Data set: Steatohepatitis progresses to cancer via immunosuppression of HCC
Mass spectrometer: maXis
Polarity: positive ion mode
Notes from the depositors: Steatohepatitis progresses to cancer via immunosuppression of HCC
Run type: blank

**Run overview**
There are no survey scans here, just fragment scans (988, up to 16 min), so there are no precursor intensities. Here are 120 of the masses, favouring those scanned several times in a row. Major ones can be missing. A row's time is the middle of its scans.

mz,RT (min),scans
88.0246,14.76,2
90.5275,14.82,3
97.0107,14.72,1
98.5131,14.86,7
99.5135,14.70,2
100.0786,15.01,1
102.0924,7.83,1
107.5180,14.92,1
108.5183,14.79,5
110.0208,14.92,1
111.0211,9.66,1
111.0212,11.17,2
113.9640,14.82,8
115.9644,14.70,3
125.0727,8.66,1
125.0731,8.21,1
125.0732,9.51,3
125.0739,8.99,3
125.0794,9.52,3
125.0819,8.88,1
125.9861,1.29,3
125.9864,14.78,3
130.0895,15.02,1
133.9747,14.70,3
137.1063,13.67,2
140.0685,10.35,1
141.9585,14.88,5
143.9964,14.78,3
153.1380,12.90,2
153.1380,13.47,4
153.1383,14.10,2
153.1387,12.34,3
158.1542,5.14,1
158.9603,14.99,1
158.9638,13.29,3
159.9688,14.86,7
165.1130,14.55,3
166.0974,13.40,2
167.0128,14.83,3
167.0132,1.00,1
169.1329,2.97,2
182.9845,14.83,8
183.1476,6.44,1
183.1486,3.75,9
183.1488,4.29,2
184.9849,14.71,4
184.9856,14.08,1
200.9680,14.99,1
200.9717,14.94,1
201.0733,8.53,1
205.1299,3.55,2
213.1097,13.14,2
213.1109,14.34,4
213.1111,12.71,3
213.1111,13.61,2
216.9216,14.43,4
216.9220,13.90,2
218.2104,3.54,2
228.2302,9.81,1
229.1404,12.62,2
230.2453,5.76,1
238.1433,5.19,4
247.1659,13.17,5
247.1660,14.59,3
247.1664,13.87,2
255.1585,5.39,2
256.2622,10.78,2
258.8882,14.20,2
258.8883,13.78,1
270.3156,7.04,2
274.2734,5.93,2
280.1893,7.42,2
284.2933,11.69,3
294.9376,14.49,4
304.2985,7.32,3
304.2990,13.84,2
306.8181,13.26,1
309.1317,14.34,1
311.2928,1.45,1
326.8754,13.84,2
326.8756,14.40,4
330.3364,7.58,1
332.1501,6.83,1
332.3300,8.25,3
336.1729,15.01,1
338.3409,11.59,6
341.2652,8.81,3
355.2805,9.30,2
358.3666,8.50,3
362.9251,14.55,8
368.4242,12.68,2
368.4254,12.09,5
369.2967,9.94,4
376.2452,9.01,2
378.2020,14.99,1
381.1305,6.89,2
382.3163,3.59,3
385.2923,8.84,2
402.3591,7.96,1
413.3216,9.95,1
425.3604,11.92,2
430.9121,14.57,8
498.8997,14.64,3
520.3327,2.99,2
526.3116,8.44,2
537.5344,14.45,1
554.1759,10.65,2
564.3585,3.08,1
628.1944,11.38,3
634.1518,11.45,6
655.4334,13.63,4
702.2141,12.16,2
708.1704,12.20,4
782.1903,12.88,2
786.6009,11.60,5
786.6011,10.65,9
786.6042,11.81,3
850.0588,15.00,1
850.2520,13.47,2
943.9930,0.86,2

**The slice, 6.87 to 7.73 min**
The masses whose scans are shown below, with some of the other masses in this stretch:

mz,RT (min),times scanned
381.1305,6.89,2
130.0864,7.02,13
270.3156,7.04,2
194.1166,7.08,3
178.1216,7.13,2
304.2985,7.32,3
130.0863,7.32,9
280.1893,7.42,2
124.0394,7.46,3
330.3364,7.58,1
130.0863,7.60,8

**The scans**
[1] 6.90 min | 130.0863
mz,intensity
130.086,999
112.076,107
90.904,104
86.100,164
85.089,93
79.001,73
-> Likely formula C6H11NO2 ([M+H]+, ion C6H12NO2+).

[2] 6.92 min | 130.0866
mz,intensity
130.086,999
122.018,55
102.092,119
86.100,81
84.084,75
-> Likely formula C6H11NO2 ([M+H]+, ion C6H12NO2+).

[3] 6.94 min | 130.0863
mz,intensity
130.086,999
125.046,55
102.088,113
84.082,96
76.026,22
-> Likely formula C6H11NO2 ([M+H]+, ion C6H12NO2+).

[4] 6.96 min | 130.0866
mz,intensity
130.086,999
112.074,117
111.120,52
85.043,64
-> Likely formula C6H11NO2 ([M+H]+, ion C6H12NO2+).
Peaks:
- 130.086 C6H12NO2+ (precursor)
- 112.074 C6H10NO+ loss of H2O

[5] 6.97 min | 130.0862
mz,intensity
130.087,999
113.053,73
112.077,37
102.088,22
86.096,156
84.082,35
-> Likely formula C6H11NO2 ([M+H]+, ion C6H12NO2+).
Peaks:
- 130.087 C6H12NO2+ (precursor)
- 112.077 C6H10NO+ loss of H2O
- 86.096 C5H12N+ loss of CO2
- 84.082 C5H10N+ loss of CH2O2

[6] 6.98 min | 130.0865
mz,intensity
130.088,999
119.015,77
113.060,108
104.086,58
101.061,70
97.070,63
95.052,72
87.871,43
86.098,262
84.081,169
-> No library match. Formula candidates: C6H12NO2+, score 0.89. Top candidate: [M+H]+ of C6H11NO2. If C6H12NO2+: fragments: 113.060 C6H9O2+, 101.061 C5H9O2+, 86.098 C5H12N+, 84.081 C5H10N+. Losses from the precursor: NH3 to 113.060, CO2 to 86.098, CH2O2 to 84.081.

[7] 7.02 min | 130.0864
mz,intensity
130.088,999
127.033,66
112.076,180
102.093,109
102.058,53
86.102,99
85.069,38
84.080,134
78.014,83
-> The ion is C6H12NO2+.

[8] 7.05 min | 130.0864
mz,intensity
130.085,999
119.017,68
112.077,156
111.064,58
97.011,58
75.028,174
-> Likely formula C6H11NO2 ([M+H]+, ion C6H12NO2+).

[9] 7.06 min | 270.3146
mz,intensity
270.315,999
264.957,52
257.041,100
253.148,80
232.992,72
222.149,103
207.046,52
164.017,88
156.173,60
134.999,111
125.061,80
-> Best ion formula, uncertain: C18H40N+.

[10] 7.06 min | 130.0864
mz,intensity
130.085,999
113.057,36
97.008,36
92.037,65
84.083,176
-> The ion is C6H12NO2+.

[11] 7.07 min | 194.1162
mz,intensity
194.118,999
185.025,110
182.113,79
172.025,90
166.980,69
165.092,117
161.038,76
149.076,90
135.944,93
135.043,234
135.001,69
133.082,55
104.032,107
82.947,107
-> The ion is C11H16NO2+. This scan alone may not settle the call.

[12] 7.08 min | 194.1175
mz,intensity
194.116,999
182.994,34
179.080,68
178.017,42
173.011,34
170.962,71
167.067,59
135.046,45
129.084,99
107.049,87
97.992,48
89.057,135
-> The ion is C11H16NO2+. This scan alone may not settle the call.

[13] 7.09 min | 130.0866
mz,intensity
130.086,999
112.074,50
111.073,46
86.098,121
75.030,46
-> Likely formula C6H11NO2 ([M+H]+, ion C6H12NO2+).

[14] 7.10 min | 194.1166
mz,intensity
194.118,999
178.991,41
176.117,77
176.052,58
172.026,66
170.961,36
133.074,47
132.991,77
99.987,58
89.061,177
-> Best ion formula, uncertain: C11H16NO2+. This scan alone may not settle the call.

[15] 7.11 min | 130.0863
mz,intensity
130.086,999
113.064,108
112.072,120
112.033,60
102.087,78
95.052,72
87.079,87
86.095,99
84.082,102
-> Likely formula C6H11NO2 ([M+H]+, ion C6H12NO2+).

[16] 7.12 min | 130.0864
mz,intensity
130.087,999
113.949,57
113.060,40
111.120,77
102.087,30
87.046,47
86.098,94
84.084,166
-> The ion is C6H12NO2+.

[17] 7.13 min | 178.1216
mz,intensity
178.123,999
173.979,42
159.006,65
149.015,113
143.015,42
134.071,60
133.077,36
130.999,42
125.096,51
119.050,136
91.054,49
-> The ion is C11H16NO+. This scan alone may not settle the call.

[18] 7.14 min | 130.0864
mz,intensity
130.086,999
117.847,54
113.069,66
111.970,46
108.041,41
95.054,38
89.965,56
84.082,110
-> Likely formula C6H11NO2 ([M+H]+, ion C6H12NO2+).

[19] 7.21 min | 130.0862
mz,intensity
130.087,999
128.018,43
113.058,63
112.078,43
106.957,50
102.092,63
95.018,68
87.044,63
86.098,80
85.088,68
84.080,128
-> Likely formula C6H11NO2 ([M+H]+, ion C6H12NO2+).
Possible structures for C6H11NO2 [M+H]+ (probability):
- Nipecotic acid, O=C(O)C1CCCNC1 13%
- N-[(2S)-1-hydroxy-3-methylbut-3-en-2-yl]formamide, C=C(C)C(CO)NC=O 5%
- not listed 82%
Peaks:
- 130.087 C6H12NO2+ (precursor)
- 102.092 C5H12NO+ loss of CO
- 87.044 C4H7O2+ loss of C2H5N
- 86.098 C5H12N+ loss of CO2
- 84.080 C5H10N+ loss of CH2O2

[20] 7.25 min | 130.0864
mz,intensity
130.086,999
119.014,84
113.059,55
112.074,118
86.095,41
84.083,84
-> Likely formula C6H11NO2 ([M+H]+, ion C6H12NO2+).

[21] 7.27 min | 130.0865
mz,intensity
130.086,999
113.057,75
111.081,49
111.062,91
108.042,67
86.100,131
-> The ion is C6H12NO2+.

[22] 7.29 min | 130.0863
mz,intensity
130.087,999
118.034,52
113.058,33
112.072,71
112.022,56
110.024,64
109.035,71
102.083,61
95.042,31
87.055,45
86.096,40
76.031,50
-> The ion is C6H12NO2+.

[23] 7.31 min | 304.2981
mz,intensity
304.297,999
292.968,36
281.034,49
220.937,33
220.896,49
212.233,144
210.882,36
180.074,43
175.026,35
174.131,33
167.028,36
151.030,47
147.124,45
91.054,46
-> The ion is C21H38N+. This scan alone may not settle the call.

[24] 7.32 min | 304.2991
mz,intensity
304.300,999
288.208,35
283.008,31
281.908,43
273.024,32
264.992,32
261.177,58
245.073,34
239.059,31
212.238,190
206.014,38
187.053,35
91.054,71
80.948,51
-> Tentatively Benzododecinium, CCCCCCCCCCCC[N+](C)(C)Cc1ccccc1 or a related isomer (C21H38N, [M]+).

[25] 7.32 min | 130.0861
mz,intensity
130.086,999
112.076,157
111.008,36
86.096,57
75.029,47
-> Likely formula C6H11NO2 ([M+H]+, ion C6H12NO2+).
Possible structures for C6H11NO2 [M+H]+ (probability):
- 1-Piperidine carboxylic acid, O=C(O)N1CCCCC1 4%
- Isonipecotic acid, O=C(O)C1CCNCC1 3%
- 3-imino-4-methylpentanoic acid, CC(C)C(=N)CC(=O)O 3%
- not listed 90%
Peaks:
- 130.086 C6H12NO2+ (precursor)
- 112.076 C6H10NO+ loss of H2O
- 86.096 C5H12N+ loss of CO2

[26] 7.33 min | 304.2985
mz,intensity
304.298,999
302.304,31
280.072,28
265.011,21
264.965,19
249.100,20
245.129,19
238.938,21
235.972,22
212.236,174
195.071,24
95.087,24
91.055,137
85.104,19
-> The ion is C21H38N+. Class: Benzene and substituted derivatives.
Peaks:
- 304.298 C21H38N+ (precursor)
- 212.236 C14H30N+ loss of C7H8
- 91.055 C7H7+

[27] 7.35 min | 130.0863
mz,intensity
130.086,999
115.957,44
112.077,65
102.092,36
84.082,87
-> Likely formula C6H11NO2 ([M+H]+, ion C6H12NO2+).
Possible structures for C6H11NO2 [M+H]+ (probability):
- Nipecotic acid, O=C(O)C1CCCNC1 30%
- not listed 70%
Peaks:
- 130.086 C6H12NO2+ (precursor)
- 112.077 C6H10NO+ loss of H2O
- 102.092 C5H12NO+ loss of CO
- 84.082 C5H10N+ loss of CH2O2

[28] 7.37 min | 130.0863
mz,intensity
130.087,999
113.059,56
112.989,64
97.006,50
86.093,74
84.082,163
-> Likely formula C6H11NO2 ([M+H]+, ion C6H12NO2+).
Possible structures for C6H11NO2 [M+H]+ (probability):
- cycloleucine, NC1(C(=O)O)CCCC1 26%
- 2-amino-3-methylpent-3-enoic acid, CC=C(C)C(N)C(=O)O 4%
- not listed 70%
Peaks:
- 130.087 C6H12NO2+ (precursor)
- 113.059 C6H9O2+ loss of NH3
- 84.082 C5H10N+ loss of CH2O2

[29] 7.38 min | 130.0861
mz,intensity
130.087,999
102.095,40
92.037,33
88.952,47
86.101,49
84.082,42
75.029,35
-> Best ion formula, uncertain: C6H12NO2+.

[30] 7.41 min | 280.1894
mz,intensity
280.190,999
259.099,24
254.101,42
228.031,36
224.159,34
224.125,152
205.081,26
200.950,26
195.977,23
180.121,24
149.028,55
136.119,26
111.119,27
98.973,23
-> Best ion formula, uncertain: C16H26NO3+. This scan alone may not settle the call.

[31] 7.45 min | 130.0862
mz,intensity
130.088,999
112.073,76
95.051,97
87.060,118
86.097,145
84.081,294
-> Likely formula C6H11NO2 ([M+H]+, ion C6H12NO2+).
Possible structures for C6H11NO2 [M+H]+ (probability):
- Coronamic acid, CCC1CC1(N)C(=O)O 5%
- Nipecotic acid, O=C(O)C1CCCNC1 4%
- 4-amino-2-methylpent-4-enoic acid, C=C(N)CC(C)C(=O)O 3%
- not listed 88%
Peaks:
- 130.088 C6H12NO2+ (precursor)
- 86.097 C5H12N+ loss of CO2
- 84.081 C5H10N+ loss of CH2O2

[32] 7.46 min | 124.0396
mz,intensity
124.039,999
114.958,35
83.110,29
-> Best ion formula, uncertain: C6H6NO2+. This scan alone may not settle the call.

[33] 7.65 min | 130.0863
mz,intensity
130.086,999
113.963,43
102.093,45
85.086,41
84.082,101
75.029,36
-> Likely formula C6H11NO2 ([M+H]+, ion C6H12NO2+).

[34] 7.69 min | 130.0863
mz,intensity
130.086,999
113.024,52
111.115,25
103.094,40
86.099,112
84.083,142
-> The ion is C6H12NO2+.

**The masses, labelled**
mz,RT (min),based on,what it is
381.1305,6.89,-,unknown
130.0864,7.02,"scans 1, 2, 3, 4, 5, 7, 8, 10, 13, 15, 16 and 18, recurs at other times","probably C6H11NO2 [M+H]+ (perhaps background, or a peak's tail)"
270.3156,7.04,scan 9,tentatively C18H40N+
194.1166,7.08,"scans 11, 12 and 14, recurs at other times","probably C11H16NO2+ (perhaps background, or a peak's tail)"
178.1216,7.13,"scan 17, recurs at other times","probably C11H16NO+ (perhaps background, or a peak's tail)"
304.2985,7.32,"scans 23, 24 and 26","tentatively Benzododecinium or an isomer, C21H38N [M]+, usually a lab contaminant"
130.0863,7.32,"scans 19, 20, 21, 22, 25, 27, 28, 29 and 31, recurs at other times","probably C6H11NO2 [M+H]+ (perhaps background, or a peak's tail)"
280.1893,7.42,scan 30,tentatively C16H26NO3+
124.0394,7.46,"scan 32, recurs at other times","tentatively C6H6NO2+ (perhaps background, or a peak's tail)"
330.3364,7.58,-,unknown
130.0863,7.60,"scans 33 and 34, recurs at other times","probably C6H11NO2 [M+H]+ (perhaps background, or a peak's tail)"